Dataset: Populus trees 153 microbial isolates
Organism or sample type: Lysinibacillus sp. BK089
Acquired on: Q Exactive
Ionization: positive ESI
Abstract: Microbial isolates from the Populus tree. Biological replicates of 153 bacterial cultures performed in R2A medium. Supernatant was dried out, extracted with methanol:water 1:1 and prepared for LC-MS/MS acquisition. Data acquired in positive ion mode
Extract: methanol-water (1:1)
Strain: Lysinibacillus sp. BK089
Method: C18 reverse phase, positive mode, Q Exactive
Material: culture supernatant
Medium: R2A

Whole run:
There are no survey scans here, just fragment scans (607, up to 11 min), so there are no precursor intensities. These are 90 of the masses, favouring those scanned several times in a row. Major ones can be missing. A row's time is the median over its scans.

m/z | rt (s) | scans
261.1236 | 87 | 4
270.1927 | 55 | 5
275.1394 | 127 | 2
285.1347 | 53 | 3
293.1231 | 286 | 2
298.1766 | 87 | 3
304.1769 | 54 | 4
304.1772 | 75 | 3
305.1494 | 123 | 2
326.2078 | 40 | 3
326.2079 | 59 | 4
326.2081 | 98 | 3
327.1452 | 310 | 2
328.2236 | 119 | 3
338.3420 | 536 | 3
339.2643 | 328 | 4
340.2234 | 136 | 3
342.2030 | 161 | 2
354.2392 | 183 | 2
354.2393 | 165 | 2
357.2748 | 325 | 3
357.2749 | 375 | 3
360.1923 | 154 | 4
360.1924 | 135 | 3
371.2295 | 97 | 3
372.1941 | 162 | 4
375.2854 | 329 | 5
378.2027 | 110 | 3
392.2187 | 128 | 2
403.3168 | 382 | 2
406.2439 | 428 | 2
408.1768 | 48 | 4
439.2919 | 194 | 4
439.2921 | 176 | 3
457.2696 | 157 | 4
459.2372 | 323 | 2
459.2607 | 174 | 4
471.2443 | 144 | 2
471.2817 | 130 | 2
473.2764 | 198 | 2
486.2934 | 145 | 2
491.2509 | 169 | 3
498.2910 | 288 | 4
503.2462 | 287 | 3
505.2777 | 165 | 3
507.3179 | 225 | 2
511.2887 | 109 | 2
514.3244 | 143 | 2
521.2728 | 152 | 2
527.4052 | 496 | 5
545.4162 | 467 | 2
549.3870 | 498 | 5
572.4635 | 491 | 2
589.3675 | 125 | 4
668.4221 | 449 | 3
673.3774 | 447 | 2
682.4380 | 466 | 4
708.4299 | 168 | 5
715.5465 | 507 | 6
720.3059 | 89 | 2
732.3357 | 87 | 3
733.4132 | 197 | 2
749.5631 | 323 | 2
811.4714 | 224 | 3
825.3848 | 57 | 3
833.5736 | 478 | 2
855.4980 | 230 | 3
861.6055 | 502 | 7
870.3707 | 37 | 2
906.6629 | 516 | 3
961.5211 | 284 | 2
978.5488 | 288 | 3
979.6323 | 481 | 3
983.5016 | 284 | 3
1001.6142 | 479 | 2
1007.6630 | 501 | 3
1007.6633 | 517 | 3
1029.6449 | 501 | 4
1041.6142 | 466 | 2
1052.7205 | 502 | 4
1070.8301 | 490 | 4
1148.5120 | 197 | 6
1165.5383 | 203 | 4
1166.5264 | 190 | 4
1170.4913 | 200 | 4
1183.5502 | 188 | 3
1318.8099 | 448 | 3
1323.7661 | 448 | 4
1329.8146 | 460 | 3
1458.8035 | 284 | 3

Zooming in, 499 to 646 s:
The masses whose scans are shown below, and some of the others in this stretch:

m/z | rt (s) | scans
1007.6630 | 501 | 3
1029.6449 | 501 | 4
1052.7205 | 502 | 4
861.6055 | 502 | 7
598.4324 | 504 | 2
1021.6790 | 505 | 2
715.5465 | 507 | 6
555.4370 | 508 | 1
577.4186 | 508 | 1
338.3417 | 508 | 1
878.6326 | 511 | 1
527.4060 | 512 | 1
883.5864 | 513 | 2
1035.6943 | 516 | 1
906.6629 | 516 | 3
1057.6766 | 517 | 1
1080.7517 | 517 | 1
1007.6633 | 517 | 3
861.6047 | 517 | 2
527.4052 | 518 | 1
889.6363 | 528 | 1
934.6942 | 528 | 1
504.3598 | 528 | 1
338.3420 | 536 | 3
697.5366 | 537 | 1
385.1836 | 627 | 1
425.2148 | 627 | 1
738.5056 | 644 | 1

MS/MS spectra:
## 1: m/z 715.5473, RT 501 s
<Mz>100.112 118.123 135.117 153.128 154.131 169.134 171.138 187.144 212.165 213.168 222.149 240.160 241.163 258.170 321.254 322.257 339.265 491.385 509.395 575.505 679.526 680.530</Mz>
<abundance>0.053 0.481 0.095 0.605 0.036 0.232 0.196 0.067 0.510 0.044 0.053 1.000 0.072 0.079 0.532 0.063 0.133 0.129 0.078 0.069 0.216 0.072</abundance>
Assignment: Ion C39H75N2O9+, likely [M+H]+ of C39H74N2O9; structure open. Estimated probability 0.90.
Annotated peaks:
100.112 = C6H14N+
118.123 = C6H16NO+
135.117 = C10H15+
153.128 = C10H17O+
169.134 = C9H17N2O+
171.138 = C10H19O2+
187.144 = C9H19N2O2+
212.165 = C12H22NO2+
222.149 = C13H20NO2+
240.160 = C13H22NO3+
258.170 = C13H24NO4+
321.254 = C19H33N2O2+
339.265 = C19H35N2O3+
509.395 = C29H53N2O5+
575.505 = C37H67O4+ (loss of C2H8N2O5)
679.526 = C39H71N2O7+ (loss of 2 H2O)

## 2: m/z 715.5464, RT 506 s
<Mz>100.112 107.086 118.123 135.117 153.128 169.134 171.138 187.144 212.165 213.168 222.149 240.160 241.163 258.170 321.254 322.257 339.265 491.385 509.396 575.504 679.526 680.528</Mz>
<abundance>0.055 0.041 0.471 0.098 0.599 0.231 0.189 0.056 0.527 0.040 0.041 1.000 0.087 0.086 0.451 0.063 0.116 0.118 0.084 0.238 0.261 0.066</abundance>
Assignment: Ion C39H75N2O9+, likely [M+H]+ of C39H74N2O9; structure open. Estimated probability 0.90.
Annotated peaks:
100.112 = C6H14N+
107.086 = C8H11+
118.123 = C6H16NO+
135.117 = C10H15+
153.128 = C10H17O+
169.134 = C9H17N2O+
171.138 = C10H19O2+
187.144 = C9H19N2O2+
212.165 = C12H22NO2+
222.149 = C13H20NO2+
240.160 = C13H22NO3+
258.170 = C13H24NO4+
321.254 = C19H33N2O2+
339.265 = C19H35N2O3+
509.396 = C29H53N2O5+
575.504 = C37H67O4+ (loss of C2H8N2O5)
679.526 = C39H71N2O7+ (loss of 2 H2O)

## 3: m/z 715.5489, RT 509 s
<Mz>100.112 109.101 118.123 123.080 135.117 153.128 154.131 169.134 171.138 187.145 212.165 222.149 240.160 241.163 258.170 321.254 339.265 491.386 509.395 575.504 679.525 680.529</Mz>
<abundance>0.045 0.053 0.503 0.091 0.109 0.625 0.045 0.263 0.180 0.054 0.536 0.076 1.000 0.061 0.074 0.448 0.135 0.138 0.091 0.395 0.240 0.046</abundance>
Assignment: Ion C39H75N2O9+, likely [M+H]+ of C39H74N2O9; structure open. Estimated probability 0.89.
Annotated peaks:
100.112 = C6H14N+
109.101 = C8H13+
118.123 = C6H16NO+
123.080 = C8H11O+
135.117 = C10H15+
153.128 = C10H17O+
169.134 = C9H17N2O+
171.138 = C10H19O2+
187.145 = C9H19N2O2+
212.165 = C12H22NO2+
222.149 = C13H20NO2+
240.160 = C13H22NO3+
258.170 = C13H24NO4+
321.254 = C19H33N2O2+
339.265 = C19H35N2O3+
509.395 = C29H53N2O5+
575.504 = C37H67O4+ (loss of C2H8N2O5)
679.525 = C39H71N2O7+ (loss of 2 H2O)

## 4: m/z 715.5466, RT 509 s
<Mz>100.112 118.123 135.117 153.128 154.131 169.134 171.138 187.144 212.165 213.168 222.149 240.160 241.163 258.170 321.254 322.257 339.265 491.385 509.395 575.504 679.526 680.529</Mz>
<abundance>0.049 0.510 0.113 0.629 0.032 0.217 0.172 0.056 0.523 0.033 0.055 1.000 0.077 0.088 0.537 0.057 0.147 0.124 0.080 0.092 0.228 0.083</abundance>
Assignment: Ion C39H75N2O9+, likely [M+H]+ of C39H74N2O9; structure open. Estimated probability 0.90.
Annotated peaks:
100.112 = C6H14N+
118.123 = C6H16NO+
135.117 = C10H15+
153.128 = C10H17O+
169.134 = C9H17N2O+
171.138 = C10H19O2+
187.144 = C9H19N2O2+
212.165 = C12H22NO2+
222.149 = C13H20NO2+
240.160 = C13H22NO3+
258.170 = C13H24NO4+
321.254 = C19H33N2O2+
339.265 = C19H35N2O3+
509.395 = C29H53N2O5+
575.504 = C37H67O4+ (loss of C2H8N2O5)
679.526 = C39H71N2O7+ (loss of 2 H2O)

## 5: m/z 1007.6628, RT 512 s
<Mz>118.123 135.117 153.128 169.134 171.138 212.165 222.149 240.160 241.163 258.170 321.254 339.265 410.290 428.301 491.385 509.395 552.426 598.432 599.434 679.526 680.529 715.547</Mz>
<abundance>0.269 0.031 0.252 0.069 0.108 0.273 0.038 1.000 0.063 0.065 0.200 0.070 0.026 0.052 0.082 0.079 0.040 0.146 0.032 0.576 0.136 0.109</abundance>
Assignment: Tentatively CCCCCCCC(CC(=O)NC(CO)C(=O)NC(CO)CC(C)C)OC(=O)CC(CCCCCCC)OC(=O)CC(CCCCCCC)OC1OC(C)C(O)C(OC2OC(C)C(O)C(O)C2O)C1O or a related isomer (C51H94N2O17, [M+H]+). Estimated probability 0.52. Likely class: Fatty Acyls.
Candidates for C51H94N2O17 [M+H]+, with the chance of each:
CCCCCCCC(CC(=O)NC(CO)C(=O)NC(CO)CC(C)C)OC(=O)CC(CCCCCCC)OC(=O)CC(CCCCCCC)OC1OC(C)C(O)C(OC2OC(C)C(O)C(O)C2O)C1O 0.19
something else 0.81
Annotated peaks:
118.123 = C6H16NO+
153.128 = C10H17O+
169.134 = C9H17N2O+
171.138 = C10H19O2+
212.165 = C12H22NO2+
240.160 = C13H22NO3+
258.170 = C13H24NO4+
321.254 = C19H33N2O2+
339.265 = C19H35N2O3+
428.301 = C23H42NO6+
491.385 = C29H51N2O4+
509.395 = C29H53N2O5+
598.432 = C33H60NO8+
679.526 = C39H71N2O7+
715.547 = C39H75N2O9+

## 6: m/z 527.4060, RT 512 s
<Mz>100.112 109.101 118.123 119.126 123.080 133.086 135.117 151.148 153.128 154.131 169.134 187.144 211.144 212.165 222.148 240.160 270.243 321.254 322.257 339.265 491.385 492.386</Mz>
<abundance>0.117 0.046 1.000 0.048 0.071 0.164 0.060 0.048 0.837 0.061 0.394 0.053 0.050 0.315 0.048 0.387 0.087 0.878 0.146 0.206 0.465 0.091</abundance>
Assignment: Ion C29H55N2O6+, likely [M+H]+ of C29H54N2O6; structure open. Estimated probability 0.98. Likely class: Carboxylic acids and derivatives.
Annotated peaks:
100.112 = C6H14N+
109.101 = C8H13+
118.123 = C6H16NO+
123.080 = C8H11O+
135.117 = C10H15+
151.148 = C11H19+
153.128 = C10H17O+
169.134 = C9H17N2O+
187.144 = C9H19N2O2+
211.144 = C11H19N2O2+
212.165 = C12H22NO2+
222.148 = C13H20NO2+
240.160 = C13H22NO3+
270.243 = C16H32NO2+
321.254 = C19H33N2O2+
339.265 = C19H35N2O3+ (loss of C10H20O3)
491.385 = C29H51N2O4+ (loss of 2 H2O)

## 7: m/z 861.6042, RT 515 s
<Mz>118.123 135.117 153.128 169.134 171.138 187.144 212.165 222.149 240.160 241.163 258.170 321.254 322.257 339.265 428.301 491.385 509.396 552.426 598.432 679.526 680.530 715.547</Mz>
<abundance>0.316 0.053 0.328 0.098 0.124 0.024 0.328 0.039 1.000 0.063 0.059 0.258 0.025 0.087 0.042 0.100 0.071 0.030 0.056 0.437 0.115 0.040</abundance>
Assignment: Tentatively CCCCCCCC(CC(=O)NC(CO)C(=O)NC(CO)CC(C)C)OC(=O)CC(CCCCCCC)OC(=O)CC(CCCCCCC)OC1OC(C)C(O)C(O)C1O or a related isomer (C45H84N2O13, [M+H]+). Estimated probability 0.51.
Candidates for C45H84N2O13 [M+H]+, with the chance of each:
CCCCCCCC(CC(=O)NC(CO)C(=O)NC(CO)CC(C)C)OC(=O)CC(CCCCCCC)OC(=O)CC(CCCCCCC)OC1OC(C)C(O)C(O)C1O 0.11
something else 0.89
Annotated peaks:
118.123 = C6H16NO+
135.117 = C10H15+
153.128 = C10H17O+
169.134 = C9H17N2O+
171.138 = C10H19O2+
212.165 = C12H22NO2+
240.160 = C13H22NO3+
258.170 = C13H24NO4+
321.254 = C19H33N2O2+
339.265 = C19H35N2O3+
428.301 = C23H42NO6+
491.385 = C29H51N2O4+
509.396 = C29H53N2O5+
598.432 = C33H60NO8+
679.526 = C39H71N2O7+ (loss of C6H14O6)

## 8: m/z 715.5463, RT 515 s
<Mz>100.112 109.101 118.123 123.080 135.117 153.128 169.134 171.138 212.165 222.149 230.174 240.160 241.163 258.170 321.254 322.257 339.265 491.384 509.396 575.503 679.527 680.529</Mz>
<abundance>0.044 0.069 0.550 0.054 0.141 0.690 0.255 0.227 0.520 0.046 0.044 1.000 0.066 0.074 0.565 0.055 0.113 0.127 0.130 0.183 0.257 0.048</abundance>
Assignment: Ion C39H75N2O9+, likely [M+H]+ of C39H74N2O9; structure open. Estimated probability 0.89.
Annotated peaks:
100.112 = C6H14N+
109.101 = C8H13+
118.123 = C6H16NO+
123.080 = C8H11O+
135.117 = C10H15+
153.128 = C10H17O+
169.134 = C9H17N2O+
171.138 = C10H19O2+
212.165 = C12H22NO2+
222.149 = C13H20NO2+
230.174 = C12H24NO3+
240.160 = C13H22NO3+
258.170 = C13H24NO4+
321.254 = C19H33N2O2+
339.265 = C19H35N2O3+
509.396 = C29H53N2O5+
575.503 = C37H67O4+ (loss of C2H8N2O5)
679.527 = C39H71N2O7+ (loss of 2 H2O)

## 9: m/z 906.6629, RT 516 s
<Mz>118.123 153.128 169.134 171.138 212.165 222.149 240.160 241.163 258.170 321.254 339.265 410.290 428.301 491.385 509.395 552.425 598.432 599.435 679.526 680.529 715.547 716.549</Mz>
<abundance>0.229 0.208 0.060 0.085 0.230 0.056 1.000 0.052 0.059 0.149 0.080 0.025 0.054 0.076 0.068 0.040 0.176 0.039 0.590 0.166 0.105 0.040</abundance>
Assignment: Best ion formula, uncertain: C47H92N3O13+. Another ion of the same compound would help confirm this. Estimated probability 0.51.
Annotated peaks:
118.123 = C6H16NO+
153.128 = C10H17O+
169.134 = C9H17N2O+
171.138 = C10H19O2+
212.165 = C12H22NO2+
222.149 = C13H20NO2+
240.160 = C13H22NO3+
258.170 = C13H24NO4+
321.254 = C19H33N2O2+
339.265 = C19H35N2O3+
428.301 = C23H42NO6+
491.385 = C29H51N2O4+
509.395 = C29H53N2O5+
598.432 = C33H60NO8+
715.547 = C39H75N2O9+ (loss of C8H17NO4)

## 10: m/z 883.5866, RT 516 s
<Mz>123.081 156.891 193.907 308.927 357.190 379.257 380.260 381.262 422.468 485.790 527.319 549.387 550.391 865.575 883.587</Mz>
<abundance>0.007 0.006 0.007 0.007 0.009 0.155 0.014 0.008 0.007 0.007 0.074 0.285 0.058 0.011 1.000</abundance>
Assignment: Comes out with scan 7, and the two masses fit one molecule, C45H84N2O13, as [M+H]+ there and [M+Na]+ here. Tentatively CCCCCCCC(CC(=O)NC(CO)C(=O)NC(CO)CC(C)C)OC(=O)CC(CCCCCCC)OC(=O)CC(CCCCCCC)OC1OC(C)C(O)C(O)C1O or a related isomer (C45H84N2O13, [M+Na]+). Estimated probability 0.51.
Candidates for C45H84N2O13 [M+Na]+, with the chance of each:
CCCCCCCC(CC(=O)NC(CO)C(=O)NC(CO)CC(C)C)OC(=O)CC(CCCCCCC)OC(=O)CC(CCCCCCC)OC1OC(C)C(O)C(O)C1O 0.26
something else 0.74
Annotated peaks:
379.257 = C19H36N2NaO4+
549.387 = C29H54N2NaO6+
883.587 = C45H84N2NaO13+ precursor

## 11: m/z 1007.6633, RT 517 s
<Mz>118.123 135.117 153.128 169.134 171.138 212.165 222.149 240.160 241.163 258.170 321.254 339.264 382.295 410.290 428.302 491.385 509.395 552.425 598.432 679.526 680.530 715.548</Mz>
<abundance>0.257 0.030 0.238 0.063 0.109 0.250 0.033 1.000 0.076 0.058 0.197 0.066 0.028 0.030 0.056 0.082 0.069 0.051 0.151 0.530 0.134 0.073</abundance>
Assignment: Tentatively CCCCCCCC(CC(=O)NC(CO)C(=O)NC(CO)CC(C)C)OC(=O)CC(CCCCCCC)OC(=O)CC(CCCCCCC)OC1OC(C)C(O)C(OC2OC(C)C(O)C(O)C2O)C1O or a related isomer (C51H94N2O17, [M+H]+). Estimated probability 0.52. Likely class: Fatty Acyls.
Candidates for C51H94N2O17 [M+H]+, with the chance of each:
CCCCCCCC(CC(=O)NC(CO)C(=O)NC(CO)CC(C)C)OC(=O)CC(CCCCCCC)OC(=O)CC(CCCCCCC)OC1OC(C)C(O)C(OC2OC(C)C(O)C(O)C2O)C1O 0.19
something else 0.81
Annotated peaks:
118.123 = C6H16NO+
153.128 = C10H17O+
169.134 = C9H17N2O+
171.138 = C10H19O2+
212.165 = C12H22NO2+
240.160 = C13H22NO3+
258.170 = C13H24NO4+
321.254 = C19H33N2O2+
339.264 = C19H35N2O3+
428.302 = C23H42NO6+
491.385 = C29H51N2O4+
509.395 = C29H53N2O5+
598.432 = C33H60NO8+
679.526 = C39H71N2O7+
715.548 = C39H75N2O9+

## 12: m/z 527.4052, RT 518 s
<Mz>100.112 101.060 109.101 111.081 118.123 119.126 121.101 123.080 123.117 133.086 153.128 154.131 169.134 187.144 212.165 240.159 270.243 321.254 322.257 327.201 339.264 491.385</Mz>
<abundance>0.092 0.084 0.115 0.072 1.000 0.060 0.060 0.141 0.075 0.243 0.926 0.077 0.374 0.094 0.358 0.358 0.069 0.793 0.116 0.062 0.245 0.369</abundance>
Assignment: Ion C29H55N2O6+, likely [M+H]+ of C29H54N2O6; structure open. Estimated probability 0.96. Likely class: Carboxylic acids and derivatives.
Annotated peaks:
100.112 = C6H14N+
101.060 = C5H9O2+
109.101 = C8H13+
111.081 = C7H11O+
118.123 = C6H16NO+
121.101 = C9H13+
123.080 = C8H11O+
123.117 = C9H15+
153.128 = C10H17O+
169.134 = C9H17N2O+
187.144 = C9H19N2O2+
212.165 = C12H22NO2+
240.159 = C13H22NO3+
270.243 = C16H32NO2+
321.254 = C19H33N2O2+
339.264 = C19H35N2O3+ (loss of C10H20O3)
491.385 = C29H51N2O4+ (loss of 2 H2O)

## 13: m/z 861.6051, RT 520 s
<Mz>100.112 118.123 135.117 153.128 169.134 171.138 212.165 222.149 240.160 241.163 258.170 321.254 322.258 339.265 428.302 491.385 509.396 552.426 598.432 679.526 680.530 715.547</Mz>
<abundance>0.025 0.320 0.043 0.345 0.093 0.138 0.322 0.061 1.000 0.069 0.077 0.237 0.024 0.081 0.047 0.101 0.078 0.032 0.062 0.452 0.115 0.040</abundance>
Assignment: Tentatively CCCCCCCC(CC(=O)NC(CO)C(=O)NC(CO)CC(C)C)OC(=O)CC(CCCCCCC)OC(=O)CC(CCCCCCC)OC1OC(C)C(O)C(O)C1O or a related isomer (C45H84N2O13, [M+H]+). Estimated probability 0.51.
Candidates for C45H84N2O13 [M+H]+, with the chance of each:
CCCCCCCC(CC(=O)NC(CO)C(=O)NC(CO)CC(C)C)OC(=O)CC(CCCCCCC)OC(=O)CC(CCCCCCC)OC1OC(C)C(O)C(O)C1O 0.11
something else 0.89
Annotated peaks:
118.123 = C6H16NO+
135.117 = C10H15+
153.128 = C10H17O+
169.134 = C9H17N2O+
171.138 = C10H19O2+
212.165 = C12H22NO2+
222.149 = C13H20NO2+
240.160 = C13H22NO3+
258.170 = C13H24NO4+
321.254 = C19H33N2O2+
339.265 = C19H35N2O3+
428.302 = C23H42NO6+
491.385 = C29H51N2O4+
509.396 = C29H53N2O5+
598.432 = C33H60NO8+
679.526 = C39H71N2O7+ (loss of C6H14O6)

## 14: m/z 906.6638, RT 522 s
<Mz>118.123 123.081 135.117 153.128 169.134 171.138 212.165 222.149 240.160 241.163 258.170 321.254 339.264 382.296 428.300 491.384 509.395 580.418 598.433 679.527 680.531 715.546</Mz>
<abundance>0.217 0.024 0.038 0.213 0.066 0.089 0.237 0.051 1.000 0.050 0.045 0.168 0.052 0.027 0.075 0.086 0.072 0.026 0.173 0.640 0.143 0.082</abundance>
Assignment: Small ions: 171.138 C10H19O2+, 169.134 C9H17N2O+, 153.128 C10H17O+, 118.123 C6H16NO+.

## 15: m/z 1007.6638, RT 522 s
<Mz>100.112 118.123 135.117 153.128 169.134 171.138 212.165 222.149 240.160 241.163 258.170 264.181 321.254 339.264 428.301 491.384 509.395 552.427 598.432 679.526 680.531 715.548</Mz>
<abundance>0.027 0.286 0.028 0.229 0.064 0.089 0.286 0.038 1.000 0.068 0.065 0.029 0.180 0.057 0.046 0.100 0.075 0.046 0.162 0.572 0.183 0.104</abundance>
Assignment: Tentatively CCCCCCCC(CC(=O)NC(CO)C(=O)NC(CO)CC(C)C)OC(=O)CC(CCCCCCC)OC(=O)CC(CCCCCCC)OC1OC(C)C(O)C(OC2OC(C)C(O)C(O)C2O)C1O or a related isomer (C51H94N2O17, [M+H]+). Estimated probability 0.52. Likely class: Fatty Acyls.
Candidates for C51H94N2O17 [M+H]+, with the chance of each:
CCCCCCCC(CC(=O)NC(CO)C(=O)NC(CO)CC(C)C)OC(=O)CC(CCCCCCC)OC(=O)CC(CCCCCCC)OC1OC(C)C(O)C(OC2OC(C)C(O)C(O)C2O)C1O 0.19
something else 0.81
Annotated peaks:
118.123 = C6H16NO+
153.128 = C10H17O+
169.134 = C9H17N2O+
171.138 = C10H19O2+
212.165 = C12H22NO2+
240.160 = C13H22NO3+
258.170 = C13H24NO4+
321.254 = C19H33N2O2+
339.264 = C19H35N2O3+
428.301 = C23H42NO6+
491.384 = C29H51N2O4+
509.395 = C29H53N2O5+
598.432 = C33H60NO8+
679.526 = C39H71N2O7+
715.548 = C39H75N2O9+

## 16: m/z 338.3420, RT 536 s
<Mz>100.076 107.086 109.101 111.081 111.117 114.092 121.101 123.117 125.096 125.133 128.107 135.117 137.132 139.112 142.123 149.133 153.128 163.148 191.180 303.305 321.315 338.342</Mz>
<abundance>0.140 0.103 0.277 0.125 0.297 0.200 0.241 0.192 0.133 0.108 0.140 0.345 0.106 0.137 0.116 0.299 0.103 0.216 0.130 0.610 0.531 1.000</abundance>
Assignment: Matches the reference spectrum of FA 22:1 amide: C22H43NO, ion [M+H]+. (fatty acid amide).
Annotated peaks:
109.101 = C8H13+
111.117 = C8H15+
114.092 = C6H12NO+
121.101 = C9H13+
123.117 = C9H15+
125.133 = C9H17+
128.107 = C7H14NO+
135.117 = C10H15+
137.132 = C10H17+
139.112 = C9H15O+ (loss of C13H29N)
142.123 = C8H16NO+ (loss of C14H28)
149.133 = C11H17+
153.128 = C10H17O+ (loss of C12H27N)
163.148 = C12H19+
303.305 = C22H39+ (loss of H2O + NH3)
321.315 = C22H41O+ (loss of NH3)
338.342 = C22H44NO+ precursor

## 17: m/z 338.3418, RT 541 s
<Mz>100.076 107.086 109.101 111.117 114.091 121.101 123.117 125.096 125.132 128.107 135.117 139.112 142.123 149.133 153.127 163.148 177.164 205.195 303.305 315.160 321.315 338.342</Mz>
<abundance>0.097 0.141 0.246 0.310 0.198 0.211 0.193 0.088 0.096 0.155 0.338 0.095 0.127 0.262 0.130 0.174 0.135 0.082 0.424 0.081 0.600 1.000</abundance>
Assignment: [M+H]+ of C22H43NO. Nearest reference: FA 22:1 amide; the fit is partial. Belongs to fatty acid amide.
Annotated peaks:
100.076 = C5H10NO+
107.086 = C8H11+
109.101 = C8H13+
111.117 = C8H15+
114.091 = C6H12NO+
121.101 = C9H13+
123.117 = C9H15+
125.096 = C8H13O+
128.107 = C7H14NO+
135.117 = C10H15+
139.112 = C9H15O+ (loss of C13H29N)
142.123 = C8H16NO+ (loss of C14H28)
149.133 = C11H17+
153.127 = C10H17O+ (loss of C12H27N)
163.148 = C12H19+
177.164 = C13H21+
303.305 = C22H39+ (loss of H2O + NH3)
321.315 = C22H41O+ (loss of NH3)
338.342 = C22H44NO+ precursor

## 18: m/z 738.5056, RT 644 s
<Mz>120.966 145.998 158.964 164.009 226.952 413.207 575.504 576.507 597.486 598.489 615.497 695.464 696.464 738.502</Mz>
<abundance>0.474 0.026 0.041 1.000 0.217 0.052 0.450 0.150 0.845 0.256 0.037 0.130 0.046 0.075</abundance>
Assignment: Ion C39H74NNaO8P+, likely [M+Na]+ of C39H74NO8P; structure open. Estimated probability 0.93. Likely class: Glycerophospholipids.
Annotated peaks:
164.009 = C2H8NNaO4P+
413.207 = C19H35NaO6P+
575.504 = C37H67O4+ (loss of C2H7NNaO4P)
695.464 = C37H69NaO8P+ (loss of C2H5N)
738.502 = C39H74NNaO8P+ precursor

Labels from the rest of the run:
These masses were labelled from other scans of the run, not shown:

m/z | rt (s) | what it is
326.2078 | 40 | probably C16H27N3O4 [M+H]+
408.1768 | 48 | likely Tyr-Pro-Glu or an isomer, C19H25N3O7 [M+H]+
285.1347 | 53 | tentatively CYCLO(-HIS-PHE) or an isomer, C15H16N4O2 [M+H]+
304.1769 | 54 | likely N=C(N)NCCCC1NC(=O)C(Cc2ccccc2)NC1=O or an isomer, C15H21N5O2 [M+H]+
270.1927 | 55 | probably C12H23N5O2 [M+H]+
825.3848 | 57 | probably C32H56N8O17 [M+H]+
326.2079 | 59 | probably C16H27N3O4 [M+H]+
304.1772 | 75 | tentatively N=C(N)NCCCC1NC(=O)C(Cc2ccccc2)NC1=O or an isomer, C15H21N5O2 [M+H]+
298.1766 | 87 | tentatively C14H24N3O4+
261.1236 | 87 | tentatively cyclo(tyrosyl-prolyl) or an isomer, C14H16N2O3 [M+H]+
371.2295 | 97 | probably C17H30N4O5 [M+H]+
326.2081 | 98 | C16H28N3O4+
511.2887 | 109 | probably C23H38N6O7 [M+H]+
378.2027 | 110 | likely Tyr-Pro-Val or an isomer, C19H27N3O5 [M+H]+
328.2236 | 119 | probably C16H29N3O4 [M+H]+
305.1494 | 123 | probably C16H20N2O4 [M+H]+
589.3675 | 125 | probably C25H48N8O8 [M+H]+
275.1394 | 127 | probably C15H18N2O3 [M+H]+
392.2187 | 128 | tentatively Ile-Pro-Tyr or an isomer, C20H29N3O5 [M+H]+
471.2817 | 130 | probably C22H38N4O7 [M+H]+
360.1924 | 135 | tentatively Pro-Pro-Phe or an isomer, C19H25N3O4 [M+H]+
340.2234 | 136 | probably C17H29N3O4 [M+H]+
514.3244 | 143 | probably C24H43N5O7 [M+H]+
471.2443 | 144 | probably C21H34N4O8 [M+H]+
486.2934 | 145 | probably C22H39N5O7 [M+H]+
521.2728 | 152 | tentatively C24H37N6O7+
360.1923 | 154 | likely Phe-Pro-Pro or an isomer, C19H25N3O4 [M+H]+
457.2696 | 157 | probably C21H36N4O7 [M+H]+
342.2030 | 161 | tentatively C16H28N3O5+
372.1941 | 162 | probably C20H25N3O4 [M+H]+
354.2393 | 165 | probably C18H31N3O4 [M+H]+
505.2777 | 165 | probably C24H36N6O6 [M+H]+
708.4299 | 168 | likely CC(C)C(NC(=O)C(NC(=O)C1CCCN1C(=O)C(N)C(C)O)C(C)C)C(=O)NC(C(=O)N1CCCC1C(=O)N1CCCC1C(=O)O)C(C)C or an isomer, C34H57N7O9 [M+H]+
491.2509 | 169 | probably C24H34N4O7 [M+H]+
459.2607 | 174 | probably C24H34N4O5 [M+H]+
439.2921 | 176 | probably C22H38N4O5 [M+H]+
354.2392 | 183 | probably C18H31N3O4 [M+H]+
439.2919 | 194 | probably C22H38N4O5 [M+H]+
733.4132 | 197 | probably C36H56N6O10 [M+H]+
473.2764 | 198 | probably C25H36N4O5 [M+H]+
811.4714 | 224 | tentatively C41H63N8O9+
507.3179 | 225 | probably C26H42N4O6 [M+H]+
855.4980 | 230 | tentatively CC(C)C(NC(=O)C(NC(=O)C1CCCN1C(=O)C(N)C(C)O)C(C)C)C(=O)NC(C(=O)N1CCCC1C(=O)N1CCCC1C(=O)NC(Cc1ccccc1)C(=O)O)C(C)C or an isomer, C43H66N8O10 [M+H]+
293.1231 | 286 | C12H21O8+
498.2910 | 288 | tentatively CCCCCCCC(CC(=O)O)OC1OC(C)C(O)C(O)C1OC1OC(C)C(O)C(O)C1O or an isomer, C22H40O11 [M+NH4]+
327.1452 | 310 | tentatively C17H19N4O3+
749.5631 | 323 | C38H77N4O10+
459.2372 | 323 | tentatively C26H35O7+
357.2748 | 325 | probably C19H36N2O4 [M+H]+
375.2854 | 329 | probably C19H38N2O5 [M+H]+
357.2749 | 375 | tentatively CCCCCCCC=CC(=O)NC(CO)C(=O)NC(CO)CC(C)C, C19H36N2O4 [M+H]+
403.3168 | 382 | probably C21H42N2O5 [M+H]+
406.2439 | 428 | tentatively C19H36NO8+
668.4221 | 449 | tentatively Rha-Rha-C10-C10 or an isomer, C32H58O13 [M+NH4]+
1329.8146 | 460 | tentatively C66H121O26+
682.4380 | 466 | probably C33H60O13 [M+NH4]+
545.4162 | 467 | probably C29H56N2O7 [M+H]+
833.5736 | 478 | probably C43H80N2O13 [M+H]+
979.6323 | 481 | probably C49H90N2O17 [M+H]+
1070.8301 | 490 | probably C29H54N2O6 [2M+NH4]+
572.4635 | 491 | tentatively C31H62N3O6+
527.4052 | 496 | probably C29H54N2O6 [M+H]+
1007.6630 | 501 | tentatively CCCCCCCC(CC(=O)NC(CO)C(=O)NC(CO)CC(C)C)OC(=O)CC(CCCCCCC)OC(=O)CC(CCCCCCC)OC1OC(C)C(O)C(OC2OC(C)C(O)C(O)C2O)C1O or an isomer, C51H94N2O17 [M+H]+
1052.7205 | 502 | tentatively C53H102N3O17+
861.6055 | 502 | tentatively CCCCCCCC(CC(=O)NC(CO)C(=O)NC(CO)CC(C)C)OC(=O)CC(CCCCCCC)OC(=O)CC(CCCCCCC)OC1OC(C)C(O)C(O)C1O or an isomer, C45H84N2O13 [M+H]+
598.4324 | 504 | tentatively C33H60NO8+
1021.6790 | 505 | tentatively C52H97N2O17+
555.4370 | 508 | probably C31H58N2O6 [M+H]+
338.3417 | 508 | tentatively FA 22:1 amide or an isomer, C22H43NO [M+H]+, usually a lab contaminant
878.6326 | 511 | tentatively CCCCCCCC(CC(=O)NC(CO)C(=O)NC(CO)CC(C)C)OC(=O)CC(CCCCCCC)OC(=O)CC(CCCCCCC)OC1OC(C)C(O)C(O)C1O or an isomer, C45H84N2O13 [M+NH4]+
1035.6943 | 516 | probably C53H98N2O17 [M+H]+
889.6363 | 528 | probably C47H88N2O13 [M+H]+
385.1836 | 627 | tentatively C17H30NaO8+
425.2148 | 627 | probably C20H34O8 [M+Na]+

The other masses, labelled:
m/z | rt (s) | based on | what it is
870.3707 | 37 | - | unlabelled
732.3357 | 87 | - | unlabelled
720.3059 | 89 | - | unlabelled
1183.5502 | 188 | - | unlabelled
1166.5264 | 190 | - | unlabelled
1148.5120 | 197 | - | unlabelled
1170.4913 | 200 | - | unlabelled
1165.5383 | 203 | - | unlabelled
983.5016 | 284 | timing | probably [2M+Na]+ of the molecule that gives 498.2910 (C22H40O11)
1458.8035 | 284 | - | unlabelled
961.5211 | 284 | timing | probably [2M+H]+ of the molecule that gives 498.2910 (C22H40O11)
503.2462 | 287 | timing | probably [M+Na]+ of the molecule that gives 498.2910 (C22H40O11)
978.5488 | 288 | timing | probably [2M+NH4]+ of the molecule that gives 498.2910 (C22H40O11)
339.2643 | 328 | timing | probably [M+H-2H2O]+ of the molecule that gives 375.2854 (C19H38N2O5)
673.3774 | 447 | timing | probably [M+Na]+ of the molecule that gives 668.4221 (tentatively Rha-Rha-C10-C10 or an isomer)
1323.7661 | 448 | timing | probably [2M+Na]+ of the molecule that gives 668.4221 (tentatively Rha-Rha-C10-C10 or an isomer)
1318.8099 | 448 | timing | probably [2M+NH4]+ of the molecule that gives 668.4221 (tentatively Rha-Rha-C10-C10 or an isomer)
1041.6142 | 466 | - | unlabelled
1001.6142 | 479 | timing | probably [M+Na]+ of the molecule that gives 979.6323 (C49H90N2O17)
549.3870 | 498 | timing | probably [M+Na]+ of the molecule that gives 527.4052 (C29H54N2O6)
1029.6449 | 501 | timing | probably [M+Na]+ of the molecule that gives 1007.6630 (C51H94N2O17)
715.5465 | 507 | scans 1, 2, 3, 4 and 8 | probably C39H74N2O9 [M+H]+
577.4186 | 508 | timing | probably [M+Na]+ of the molecule that gives 555.4370 (C31H58N2O6)
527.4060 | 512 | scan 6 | probably C29H54N2O6 [M+H]+
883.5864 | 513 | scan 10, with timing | probably [M+Na]+ of the molecule that gives 861.6047 (C45H84N2O13)
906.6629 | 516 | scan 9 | tentatively C47H92N3O13+
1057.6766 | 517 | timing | probably [M+Na]+ of the molecule that gives 1035.6943 (C53H98N2O17)
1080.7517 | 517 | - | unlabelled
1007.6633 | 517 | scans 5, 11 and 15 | tentatively CCCCCCCC(CC(=O)NC(CO)C(=O)NC(CO)CC(C)C)OC(=O)CC(CCCCCCC)OC(=O)CC(CCCCCCC)OC1OC(C)C(O)C(OC2OC(C)C(O)C(O)C2O)C1O or an isomer, C51H94N2O17 [M+H]+
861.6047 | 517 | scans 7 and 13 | tentatively CCCCCCCC(CC(=O)NC(CO)C(=O)NC(CO)CC(C)C)OC(=O)CC(CCCCCCC)OC(=O)CC(CCCCCCC)OC1OC(C)C(O)C(O)C1O or an isomer, C45H84N2O13 [M+H]+
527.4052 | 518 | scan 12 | probably C29H54N2O6 [M+H]+
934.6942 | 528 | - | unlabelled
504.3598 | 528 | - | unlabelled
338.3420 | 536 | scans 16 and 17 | putatively FA 22:1 amide, C22H43NO [M+H]+, usually a lab contaminant
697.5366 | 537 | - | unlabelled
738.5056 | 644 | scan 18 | probably C39H74NO8P [M+Na]+

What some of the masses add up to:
- At 288 s, 5 masses probably come from one molecule, tentatively CCCCCCCC(CC(=O)O)OC1OC(C)C(O)C(O)C1OC1OC(C)C(O)C(O)C1O or an isomer (C22H40O11): 498.2910 [M+NH4]+, 503.2462 [M+Na]+, 961.5211 [2M+H]+, 983.5016 [2M+Na]+ and 978.5488 [2M+NH4]+.
- At 329 s, 2 masses probably come from one molecule, C19H38N2O5: 375.2854 [M+H]+ and 339.2643 [M+H-2H2O]+.
- At 449 s, 4 masses probably come from one molecule, tentatively Rha-Rha-C10-C10 or an isomer (C32H58O13): 668.4221 [M+NH4]+, 673.3774 [M+Na]+, 1323.7661 [2M+Na]+ and 1318.8099 [2M+NH4]+.
- At 481 s, 2 masses probably come from one molecule, C49H90N2O17: 979.6323 [M+H]+ and 1001.6142 [M+Na]+.
- At 496 s, 2 masses probably come from one molecule, C29H54N2O6: 527.4052 [M+H]+ and 549.3870 [M+Na]+.
- At 501 s, 2 masses probably come from one molecule, tentatively CCCCCCCC(CC(=O)NC(CO)C(=O)NC(CO)CC(C)C)OC(=O)CC(CCCCCCC)OC(=O)CC(CCCCCCC)OC1OC(C)C(O)C(OC2OC(C)C(O)C(O)C2O)C1O or an isomer (C51H94N2O17): 1007.6630 [M+H]+ and 1029.6449 [M+Na]+.
- At 508 s, 2 masses probably come from one molecule, C31H58N2O6: 555.4370 [M+H]+ and 577.4186 [M+Na]+.
- At 516 s, 2 masses probably come from one molecule, C53H98N2O17: 1035.6943 [M+H]+ and 1057.6766 [M+Na]+.
- At 517 s, 2 masses probably come from one molecule, tentatively CCCCCCCC(CC(=O)NC(CO)C(=O)NC(CO)CC(C)C)OC(=O)CC(CCCCCCC)OC(=O)CC(CCCCCCC)OC1OC(C)C(O)C(O)C1O or an isomer (C45H84N2O13): 861.6047 [M+H]+ and 883.5864 [M+Na]+.